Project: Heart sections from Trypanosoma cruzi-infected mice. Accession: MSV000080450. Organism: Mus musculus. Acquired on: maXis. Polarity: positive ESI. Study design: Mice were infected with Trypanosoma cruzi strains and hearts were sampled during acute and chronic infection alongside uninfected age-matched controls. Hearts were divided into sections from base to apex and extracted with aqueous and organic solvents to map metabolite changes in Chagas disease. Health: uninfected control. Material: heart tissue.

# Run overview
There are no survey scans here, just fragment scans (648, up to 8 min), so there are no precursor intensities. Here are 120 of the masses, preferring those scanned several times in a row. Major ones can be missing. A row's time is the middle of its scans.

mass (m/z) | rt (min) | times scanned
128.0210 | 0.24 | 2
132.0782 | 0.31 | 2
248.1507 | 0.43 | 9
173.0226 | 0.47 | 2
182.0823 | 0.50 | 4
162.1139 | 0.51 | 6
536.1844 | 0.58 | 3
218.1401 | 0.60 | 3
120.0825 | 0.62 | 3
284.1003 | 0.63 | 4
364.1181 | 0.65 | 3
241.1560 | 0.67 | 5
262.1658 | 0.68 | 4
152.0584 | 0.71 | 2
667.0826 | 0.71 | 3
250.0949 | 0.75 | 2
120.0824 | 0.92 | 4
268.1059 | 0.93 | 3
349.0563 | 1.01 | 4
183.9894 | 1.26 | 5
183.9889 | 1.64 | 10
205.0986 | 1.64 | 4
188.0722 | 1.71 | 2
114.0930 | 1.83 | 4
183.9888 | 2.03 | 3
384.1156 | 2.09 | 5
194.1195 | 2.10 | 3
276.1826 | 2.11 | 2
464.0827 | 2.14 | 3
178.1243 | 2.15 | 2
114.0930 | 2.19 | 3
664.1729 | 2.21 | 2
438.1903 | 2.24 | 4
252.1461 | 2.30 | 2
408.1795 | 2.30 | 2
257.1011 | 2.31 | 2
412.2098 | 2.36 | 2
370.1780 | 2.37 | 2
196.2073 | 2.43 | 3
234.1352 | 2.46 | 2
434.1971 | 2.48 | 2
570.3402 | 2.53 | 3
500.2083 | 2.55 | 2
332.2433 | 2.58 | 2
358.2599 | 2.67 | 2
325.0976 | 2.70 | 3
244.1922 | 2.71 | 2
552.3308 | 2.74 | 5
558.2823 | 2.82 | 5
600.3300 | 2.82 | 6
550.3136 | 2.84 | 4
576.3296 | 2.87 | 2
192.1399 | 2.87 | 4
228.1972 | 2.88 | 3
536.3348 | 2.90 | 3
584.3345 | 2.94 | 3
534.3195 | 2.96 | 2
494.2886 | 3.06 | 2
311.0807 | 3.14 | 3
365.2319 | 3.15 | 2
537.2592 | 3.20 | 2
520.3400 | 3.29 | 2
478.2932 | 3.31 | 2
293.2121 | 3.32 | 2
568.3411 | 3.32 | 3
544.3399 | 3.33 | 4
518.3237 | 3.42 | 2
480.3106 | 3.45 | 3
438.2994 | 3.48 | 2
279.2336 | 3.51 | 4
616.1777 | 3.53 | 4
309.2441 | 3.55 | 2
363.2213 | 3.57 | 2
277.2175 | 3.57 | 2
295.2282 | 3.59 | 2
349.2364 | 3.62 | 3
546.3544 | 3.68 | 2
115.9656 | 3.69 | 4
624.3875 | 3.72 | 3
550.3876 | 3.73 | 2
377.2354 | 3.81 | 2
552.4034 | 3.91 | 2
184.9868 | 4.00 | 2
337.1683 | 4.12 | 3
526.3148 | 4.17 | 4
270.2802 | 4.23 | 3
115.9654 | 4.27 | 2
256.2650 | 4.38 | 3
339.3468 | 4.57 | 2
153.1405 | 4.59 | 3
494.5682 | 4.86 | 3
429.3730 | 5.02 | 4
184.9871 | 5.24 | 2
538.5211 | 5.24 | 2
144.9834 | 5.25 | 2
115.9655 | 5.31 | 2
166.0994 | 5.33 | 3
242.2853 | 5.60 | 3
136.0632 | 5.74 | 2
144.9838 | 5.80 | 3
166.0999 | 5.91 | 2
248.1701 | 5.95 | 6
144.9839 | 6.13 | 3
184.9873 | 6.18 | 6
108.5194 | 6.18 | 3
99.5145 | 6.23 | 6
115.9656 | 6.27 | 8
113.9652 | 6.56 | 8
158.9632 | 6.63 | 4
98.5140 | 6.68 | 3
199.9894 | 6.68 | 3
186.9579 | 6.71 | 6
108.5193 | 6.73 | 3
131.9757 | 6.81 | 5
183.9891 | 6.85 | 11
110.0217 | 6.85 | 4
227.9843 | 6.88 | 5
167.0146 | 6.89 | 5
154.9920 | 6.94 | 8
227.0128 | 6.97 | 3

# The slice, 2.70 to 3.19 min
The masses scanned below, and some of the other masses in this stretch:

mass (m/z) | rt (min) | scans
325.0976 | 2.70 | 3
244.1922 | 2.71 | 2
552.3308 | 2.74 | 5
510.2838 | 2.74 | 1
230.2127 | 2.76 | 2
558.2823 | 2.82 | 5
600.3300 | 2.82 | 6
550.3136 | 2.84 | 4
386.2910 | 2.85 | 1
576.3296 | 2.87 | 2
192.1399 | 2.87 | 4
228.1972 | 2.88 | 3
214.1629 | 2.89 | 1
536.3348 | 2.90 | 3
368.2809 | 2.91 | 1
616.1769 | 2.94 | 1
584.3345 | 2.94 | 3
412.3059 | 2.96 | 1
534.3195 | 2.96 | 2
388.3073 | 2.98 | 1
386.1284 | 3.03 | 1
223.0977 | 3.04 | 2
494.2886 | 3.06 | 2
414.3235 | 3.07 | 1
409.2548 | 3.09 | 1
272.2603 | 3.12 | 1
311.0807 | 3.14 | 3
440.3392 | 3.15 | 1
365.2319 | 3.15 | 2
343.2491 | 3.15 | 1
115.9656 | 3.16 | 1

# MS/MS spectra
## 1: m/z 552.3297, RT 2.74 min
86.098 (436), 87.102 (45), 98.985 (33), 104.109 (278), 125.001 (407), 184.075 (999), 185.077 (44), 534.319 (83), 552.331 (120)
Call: Tentatively the lipid PC 18:1;O (C26H50NO9P, [M+H]+). Confidence 0.75.
Peak assignments: m/z 552.331 precursor | m/z 184.075 C5H15NO4P+ | m/z 125.001 C2H6O4P+ | m/z 104.109 C5H14NO+ | m/z 86.098 C5H12N+

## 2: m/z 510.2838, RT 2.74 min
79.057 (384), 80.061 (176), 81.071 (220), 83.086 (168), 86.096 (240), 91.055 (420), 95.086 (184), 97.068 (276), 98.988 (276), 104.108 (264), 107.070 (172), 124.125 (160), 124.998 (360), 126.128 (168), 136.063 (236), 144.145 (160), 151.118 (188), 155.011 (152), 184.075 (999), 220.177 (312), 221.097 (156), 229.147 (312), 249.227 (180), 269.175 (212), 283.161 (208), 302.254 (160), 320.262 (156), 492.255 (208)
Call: Small ions: 126.128 C8H16N+, 104.108 C5H14NO+, 91.055 C7H7+, 83.086 C6H11+, 81.071 C6H9+. Possible markers: 104.108 (choline), 91.055 (benzyl or tropylium).

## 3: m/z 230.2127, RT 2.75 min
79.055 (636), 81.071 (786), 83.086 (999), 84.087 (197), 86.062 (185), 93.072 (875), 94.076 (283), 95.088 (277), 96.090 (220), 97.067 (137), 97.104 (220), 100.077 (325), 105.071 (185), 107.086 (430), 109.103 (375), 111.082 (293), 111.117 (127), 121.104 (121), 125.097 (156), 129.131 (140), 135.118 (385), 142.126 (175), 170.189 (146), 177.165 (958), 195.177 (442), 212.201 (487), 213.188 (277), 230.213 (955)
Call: The ion is C13H28NO2+. Confidence 1.00.
Ranked candidates for C13H27NO2 [M+H]+: 13-amino-tridecanoic acid, NCCCCCCCCCCCCC(=O)O 15% | 12-aminotridecanoic acid, CC(N)CCCCCCCCCCC(=O)O 13% | other 72%
Peak assignments: m/z 230.213 precursor | m/z 213.188 C13H25O2+ (loss of NH3) | m/z 195.177 C13H23O+ (loss of H2O + NH3) | m/z 177.165 C13H21+ (loss of 2 H2O + NH3) | m/z 135.118 C10H15+ | m/z 125.097 C8H13O+ | m/z 121.104 C9H13+ | m/z 111.117 C8H15+ (loss of C5H13NO2) | m/z 111.082 C7H11O+ | m/z 109.103 C8H13+ | m/z 107.086 C8H11+ | m/z 105.071 C8H9+ | m/z 100.077 C5H10NO+ (loss of C8H18O) | m/z 97.067 C6H9O+ | m/z 93.072 C7H9+ | m/z 86.062 C4H8NO+ (loss of C9H20O) | m/z 83.086 C6H11+ (loss of C7H17NO2) | m/z 81.071 C6H9+ | m/z 79.055 C6H7+

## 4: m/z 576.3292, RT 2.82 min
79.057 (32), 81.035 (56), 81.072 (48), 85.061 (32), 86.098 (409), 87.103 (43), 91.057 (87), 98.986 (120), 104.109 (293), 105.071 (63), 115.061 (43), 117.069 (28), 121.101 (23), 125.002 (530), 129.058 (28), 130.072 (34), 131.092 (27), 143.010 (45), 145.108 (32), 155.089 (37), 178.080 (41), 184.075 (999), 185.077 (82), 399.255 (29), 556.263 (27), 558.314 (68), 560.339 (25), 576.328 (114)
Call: Ion C28H51NO9P+, likely [M+H]+ of C28H50NO9P; structure open. Confidence 0.90.
Peak assignments: m/z 184.075 C5H15NO4P+ | m/z 125.002 C2H6O4P+ | m/z 105.071 C8H9+ | m/z 104.109 C5H14NO+ | m/z 98.986 H4O4P+ | m/z 86.098 C5H12N+ | m/z 81.072 C6H9+ | m/z 81.035 C5H5O+

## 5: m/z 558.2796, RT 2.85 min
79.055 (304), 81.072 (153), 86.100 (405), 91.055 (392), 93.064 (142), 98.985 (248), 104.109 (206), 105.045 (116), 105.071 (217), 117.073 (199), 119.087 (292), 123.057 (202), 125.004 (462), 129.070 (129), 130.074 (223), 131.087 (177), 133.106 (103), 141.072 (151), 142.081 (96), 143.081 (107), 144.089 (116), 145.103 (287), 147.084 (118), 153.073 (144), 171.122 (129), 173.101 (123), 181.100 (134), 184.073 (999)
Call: Small ions: 145.103 C11H13+, 141.072 C11H9+, 131.087 C10H11+, 119.087 C9H11+, 105.071 C8H9+, 104.109 C5H14NO+, 91.055 C7H7+, 81.072 C6H9+. Possible markers: 104.109 (choline), 91.055 (benzyl or tropylium).

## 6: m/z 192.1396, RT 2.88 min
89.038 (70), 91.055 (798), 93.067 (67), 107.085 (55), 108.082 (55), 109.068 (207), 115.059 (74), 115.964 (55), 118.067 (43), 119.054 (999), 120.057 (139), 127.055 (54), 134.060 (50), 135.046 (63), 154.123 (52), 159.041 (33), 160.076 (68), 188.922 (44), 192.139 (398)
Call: The ion is C12H18NO+. A better scan would help confirm this.

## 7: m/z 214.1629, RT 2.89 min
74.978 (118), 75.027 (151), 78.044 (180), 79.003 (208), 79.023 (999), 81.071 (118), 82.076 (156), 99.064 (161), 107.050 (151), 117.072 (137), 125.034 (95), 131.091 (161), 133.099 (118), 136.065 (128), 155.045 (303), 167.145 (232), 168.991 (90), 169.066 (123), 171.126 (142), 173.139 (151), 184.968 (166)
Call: Small ions: 117.072 C9H9+, 81.071 C6H9+.

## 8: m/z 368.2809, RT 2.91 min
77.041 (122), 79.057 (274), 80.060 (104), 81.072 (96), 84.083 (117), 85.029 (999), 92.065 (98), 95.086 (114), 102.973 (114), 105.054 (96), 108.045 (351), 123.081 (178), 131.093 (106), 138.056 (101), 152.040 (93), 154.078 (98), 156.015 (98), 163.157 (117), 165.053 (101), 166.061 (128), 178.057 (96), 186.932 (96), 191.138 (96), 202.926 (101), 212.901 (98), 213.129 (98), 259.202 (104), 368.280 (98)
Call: Best ion formula, uncertain: C21H38NO4+. Confidence 0.87.
Peak assignments: m/z 368.280 precursor | m/z 138.056 C7H8NO2+ | m/z 123.081 C8H11O+ | m/z 108.045 C6H6NO+ | m/z 95.086 C7H11+ | m/z 85.029 C4H5O2+ | m/z 81.072 C6H9+

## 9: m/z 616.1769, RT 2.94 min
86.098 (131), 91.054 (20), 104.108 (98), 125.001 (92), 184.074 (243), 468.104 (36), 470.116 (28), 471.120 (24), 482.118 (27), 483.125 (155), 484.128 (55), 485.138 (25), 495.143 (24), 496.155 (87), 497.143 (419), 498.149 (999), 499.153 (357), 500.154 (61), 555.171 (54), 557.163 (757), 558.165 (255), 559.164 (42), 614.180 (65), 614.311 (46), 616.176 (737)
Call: Small ions: 104.108 C5H14NO+, 86.098 C5H12N+.

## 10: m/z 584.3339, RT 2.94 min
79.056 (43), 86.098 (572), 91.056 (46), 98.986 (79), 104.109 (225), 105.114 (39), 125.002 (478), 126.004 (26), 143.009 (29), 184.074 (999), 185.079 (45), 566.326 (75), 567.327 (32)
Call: Tentatively the lipid LPC 22:6;O (C30H50NO8P, [M+H]+). Confidence 0.58.
Peak assignments: m/z 566.326 C30H49NO7P+ (loss of H2O) | m/z 184.074 C5H15NO4P+ | m/z 125.002 C2H6O4P+ | m/z 104.109 C5H14NO+ | m/z 98.986 H4O4P+ | m/z 91.056 C7H7+ | m/z 86.098 C5H12N+ | m/z 79.056 C6H7+

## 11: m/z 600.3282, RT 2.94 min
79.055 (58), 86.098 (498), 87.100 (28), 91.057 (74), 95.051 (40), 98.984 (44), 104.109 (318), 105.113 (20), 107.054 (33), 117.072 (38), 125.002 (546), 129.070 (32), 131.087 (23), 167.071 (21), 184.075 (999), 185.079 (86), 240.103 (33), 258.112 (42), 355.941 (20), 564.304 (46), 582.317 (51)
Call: Ion C30H51NO9P+, likely [M+H]+ of C30H50NO9P; structure open. Confidence 0.71. Class: Glycerophospholipids.
Peak assignments: m/z 258.112 C8H21NO6P+ | m/z 184.075 C5H15NO4P+ | m/z 125.002 C2H6O4P+ | m/z 104.109 C5H14NO+ | m/z 98.984 H4O4P+ | m/z 86.098 C5H12N+ | m/z 79.055 C6H7+

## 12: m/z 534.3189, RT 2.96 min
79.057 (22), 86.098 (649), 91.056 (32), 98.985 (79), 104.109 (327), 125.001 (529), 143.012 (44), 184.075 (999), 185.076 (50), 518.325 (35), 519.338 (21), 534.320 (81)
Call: Likely the lipid PC 18:2 (C26H48NO8P, [M+H]+). Confidence 0.71.
Peak assignments: m/z 534.320 precursor | m/z 184.075 C5H15NO4P+ | m/z 143.012 C2H8O5P+ | m/z 125.001 C2H6O4P+ | m/z 104.109 C5H14NO+ | m/z 98.985 H4O4P+ | m/z 86.098 C5H12N+

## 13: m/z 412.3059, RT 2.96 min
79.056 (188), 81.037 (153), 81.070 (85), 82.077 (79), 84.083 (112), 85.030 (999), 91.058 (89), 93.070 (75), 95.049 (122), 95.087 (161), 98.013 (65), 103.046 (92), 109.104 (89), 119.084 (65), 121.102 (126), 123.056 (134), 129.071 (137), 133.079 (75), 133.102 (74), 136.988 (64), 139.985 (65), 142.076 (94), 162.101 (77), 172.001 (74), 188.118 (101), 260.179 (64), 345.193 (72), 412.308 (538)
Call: Best ion formula, uncertain: C23H42NO5+. Confidence 0.88.
Ranked candidates for C23H38O5 [M+NH4]+: Gemeprost, CCCCC(C)(C)C(O)C=CC1C(O)CC(=O)C1CCCCC=CC(=O)OC 22% | other 78%
Peak assignments: m/z 412.308 precursor | m/z 133.102 C10H13+ | m/z 129.071 C10H9+ | m/z 121.102 C9H13+ | m/z 95.087 C7H11+ | m/z 93.070 C7H9+ | m/z 85.030 C4H5O2+ | m/z 84.083 C5H10N+ | m/z 81.070 C6H9+ | m/z 79.056 C6H7+

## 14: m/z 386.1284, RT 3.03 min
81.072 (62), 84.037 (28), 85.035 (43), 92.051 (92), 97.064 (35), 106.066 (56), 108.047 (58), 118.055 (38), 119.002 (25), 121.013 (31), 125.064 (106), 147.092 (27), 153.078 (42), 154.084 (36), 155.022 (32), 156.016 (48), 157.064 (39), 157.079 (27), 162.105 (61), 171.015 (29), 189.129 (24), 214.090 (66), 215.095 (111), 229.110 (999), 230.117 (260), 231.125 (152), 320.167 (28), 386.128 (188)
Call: Best ion formula, uncertain: C18H20N5O3S+. Confidence 0.53.
Peak assignments: m/z 386.128 precursor | m/z 231.125 C12H15N4O+ (loss of C6H5NO2S) | m/z 229.110 C12H13N4O+ (loss of C6H7NO2S) | m/z 215.095 C11H11N4O+ (loss of C7H9NO2S) | m/z 162.105 C9H12N3+ | m/z 153.078 C6H9N4O+ | m/z 106.066 C7H8N+ | m/z 92.051 C6H6N+

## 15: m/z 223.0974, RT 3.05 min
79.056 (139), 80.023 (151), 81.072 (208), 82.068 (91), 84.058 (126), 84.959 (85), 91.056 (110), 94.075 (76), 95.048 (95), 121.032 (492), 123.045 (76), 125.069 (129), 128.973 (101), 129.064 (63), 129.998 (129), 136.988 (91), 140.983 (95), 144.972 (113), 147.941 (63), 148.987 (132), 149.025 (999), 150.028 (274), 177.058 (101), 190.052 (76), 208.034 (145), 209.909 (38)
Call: Ion C12H15O4+, likely [M+H]+ of C12H14O4; structure open. Much of the strong signal is not assigned to this ion.

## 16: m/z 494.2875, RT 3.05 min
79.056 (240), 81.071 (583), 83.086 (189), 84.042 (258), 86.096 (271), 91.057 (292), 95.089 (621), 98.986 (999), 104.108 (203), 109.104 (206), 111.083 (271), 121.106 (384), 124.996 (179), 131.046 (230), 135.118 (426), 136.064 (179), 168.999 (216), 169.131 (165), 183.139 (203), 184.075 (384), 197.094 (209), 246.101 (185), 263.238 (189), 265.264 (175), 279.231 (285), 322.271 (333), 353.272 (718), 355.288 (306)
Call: Best ion formula, uncertain: C23H45NO8P+. A better scan would help confirm this. Confidence 0.86.
Peak assignments: m/z 355.288 C21H39O4+ (loss of C2H6NO4P) | m/z 353.272 C21H37O4+ (loss of C2H8NO4P) | m/z 263.238 C18H31O+ | m/z 184.075 C5H15NO4P+ | m/z 183.139 C11H19O2+ | m/z 135.118 C10H15+ | m/z 111.083 C7H11O+ | m/z 104.108 C5H14NO+ | m/z 98.986 H4O4P+ | m/z 86.096 C5H12N+ | m/z 83.086 C6H11+ | m/z 81.071 C6H9+ | m/z 79.056 C6H7+

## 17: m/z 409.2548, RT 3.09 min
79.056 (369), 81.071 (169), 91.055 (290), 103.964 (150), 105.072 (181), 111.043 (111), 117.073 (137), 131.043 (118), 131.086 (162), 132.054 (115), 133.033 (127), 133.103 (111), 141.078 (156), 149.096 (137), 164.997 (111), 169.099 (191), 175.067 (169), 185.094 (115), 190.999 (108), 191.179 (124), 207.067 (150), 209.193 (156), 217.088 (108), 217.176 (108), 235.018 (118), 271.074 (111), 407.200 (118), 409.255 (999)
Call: Small ions: 141.078 C5H9N4O+, 133.103 C10H13+, 105.072 C8H9+, 91.055 C7H7+, 81.071 C6H9+, 79.056 C6H7+. Possible markers: 91.055 (benzyl or tropylium).

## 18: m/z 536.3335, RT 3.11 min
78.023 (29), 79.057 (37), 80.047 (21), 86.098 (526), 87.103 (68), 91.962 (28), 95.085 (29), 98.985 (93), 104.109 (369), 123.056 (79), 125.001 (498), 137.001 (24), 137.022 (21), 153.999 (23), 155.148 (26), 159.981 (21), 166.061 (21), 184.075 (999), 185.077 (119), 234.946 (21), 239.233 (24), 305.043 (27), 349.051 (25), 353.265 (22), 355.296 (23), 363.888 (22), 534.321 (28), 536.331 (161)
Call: Ion C26H51NO8P+, likely [M+H]+ of C26H50NO8P; structure open. Confidence 0.96.
Peak assignments: m/z 184.075 C5H15NO4P+ | m/z 125.001 C2H6O4P+ | m/z 104.109 C5H14NO+ | m/z 98.985 H4O4P+ | m/z 86.098 C5H12N+

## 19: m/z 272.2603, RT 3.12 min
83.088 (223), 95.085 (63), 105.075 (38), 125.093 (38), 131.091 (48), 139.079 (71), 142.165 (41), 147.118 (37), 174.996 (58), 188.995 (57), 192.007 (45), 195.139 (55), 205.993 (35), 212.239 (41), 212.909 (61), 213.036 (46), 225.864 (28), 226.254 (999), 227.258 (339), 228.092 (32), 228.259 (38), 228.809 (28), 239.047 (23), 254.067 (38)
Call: The ion is C16H34NO2+. A better scan would help confirm this. Confidence 0.96.
Peak assignments: m/z 226.254 C15H32N+ (loss of CH2O2) | m/z 212.239 C14H30N+ (loss of C2H4O2)

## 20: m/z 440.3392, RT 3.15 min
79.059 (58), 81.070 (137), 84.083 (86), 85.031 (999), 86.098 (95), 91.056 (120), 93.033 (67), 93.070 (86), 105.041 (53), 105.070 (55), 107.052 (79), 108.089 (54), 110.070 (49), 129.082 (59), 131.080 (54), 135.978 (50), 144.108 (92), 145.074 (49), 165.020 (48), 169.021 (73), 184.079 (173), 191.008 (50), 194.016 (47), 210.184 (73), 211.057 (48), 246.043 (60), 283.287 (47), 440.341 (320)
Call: Best ion formula, uncertain: C25H46NO5+. Confidence 0.54.
Peak assignments: m/z 440.341 precursor | m/z 184.079 C12H10NO+ | m/z 165.020 C8H5O4+ | m/z 105.070 C8H9+ | m/z 91.056 C7H7+ | m/z 86.098 C5H12N+ | m/z 85.031 C4H5O2+ | m/z 84.083 C5H10N+ | m/z 81.070 C6H9+

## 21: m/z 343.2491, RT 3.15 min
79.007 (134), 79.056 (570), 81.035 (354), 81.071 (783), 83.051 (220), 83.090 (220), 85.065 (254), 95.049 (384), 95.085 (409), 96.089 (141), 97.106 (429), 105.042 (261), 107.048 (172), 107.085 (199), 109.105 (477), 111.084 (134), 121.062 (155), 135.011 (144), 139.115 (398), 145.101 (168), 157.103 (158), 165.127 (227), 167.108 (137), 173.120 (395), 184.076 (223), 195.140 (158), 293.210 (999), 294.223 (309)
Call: The ion is C19H35O5+.

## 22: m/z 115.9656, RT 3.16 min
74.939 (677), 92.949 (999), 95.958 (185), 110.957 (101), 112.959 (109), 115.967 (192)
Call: Probably not a sample metabolite as such: nickel adduct ion, NiC2H4NO+. Confidence 0.61.

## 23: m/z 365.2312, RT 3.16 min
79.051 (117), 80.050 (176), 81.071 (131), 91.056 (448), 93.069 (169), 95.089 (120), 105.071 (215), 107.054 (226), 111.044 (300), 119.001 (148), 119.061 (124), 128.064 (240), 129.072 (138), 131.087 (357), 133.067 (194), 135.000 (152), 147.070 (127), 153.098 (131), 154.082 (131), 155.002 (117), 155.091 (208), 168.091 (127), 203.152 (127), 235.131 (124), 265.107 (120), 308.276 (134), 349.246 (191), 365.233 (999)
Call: Small ions: 131.087 C10H11+, 129.072 C10H9+, 105.071 C8H9+, 91.056 C7H7+, 81.071 C6H9+. Possible markers: 91.056 (benzyl or tropylium).

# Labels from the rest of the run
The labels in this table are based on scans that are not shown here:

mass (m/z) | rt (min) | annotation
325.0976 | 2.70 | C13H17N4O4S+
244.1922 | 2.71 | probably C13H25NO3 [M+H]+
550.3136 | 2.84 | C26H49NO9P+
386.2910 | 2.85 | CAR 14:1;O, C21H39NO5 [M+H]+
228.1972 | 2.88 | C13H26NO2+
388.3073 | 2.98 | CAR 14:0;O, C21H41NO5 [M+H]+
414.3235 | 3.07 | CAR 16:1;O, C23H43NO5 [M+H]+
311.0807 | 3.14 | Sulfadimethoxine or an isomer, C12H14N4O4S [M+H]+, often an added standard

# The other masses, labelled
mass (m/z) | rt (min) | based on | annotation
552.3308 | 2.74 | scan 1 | tentatively PC 18:1;O, C26H50NO9P [M+H]+
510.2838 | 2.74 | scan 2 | not assigned
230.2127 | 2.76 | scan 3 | C13H28NO2+
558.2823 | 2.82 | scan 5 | not assigned
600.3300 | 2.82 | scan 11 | probably C30H50NO9P [M+H]+
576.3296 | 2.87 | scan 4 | probably C28H50NO9P [M+H]+
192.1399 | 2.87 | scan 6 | probably C12H18NO+
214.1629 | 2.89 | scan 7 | not assigned
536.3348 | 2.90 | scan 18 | probably C26H50NO8P [M+H]+
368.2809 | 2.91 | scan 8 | tentatively C21H38NO4+
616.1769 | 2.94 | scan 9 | not assigned
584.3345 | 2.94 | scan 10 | tentatively LPC 22:6;O, C30H50NO8P [M+H]+
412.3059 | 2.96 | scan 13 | tentatively C23H42NO5+
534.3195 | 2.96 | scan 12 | likely PC 18:2, C26H48NO8P [M+H]+
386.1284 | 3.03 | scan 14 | tentatively C18H20N5O3S+
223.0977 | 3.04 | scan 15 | probably C12H14O4 [M+H]+ (the spectrum may be mixed)
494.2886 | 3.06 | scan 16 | tentatively C23H45NO8P+
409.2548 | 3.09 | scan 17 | not assigned
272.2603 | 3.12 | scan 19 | probably C16H34NO2+
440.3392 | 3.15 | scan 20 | tentatively C25H46NO5+
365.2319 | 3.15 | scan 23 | not assigned
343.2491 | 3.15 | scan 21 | probably C19H35O5+
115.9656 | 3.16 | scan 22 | probably a nickel adduct ion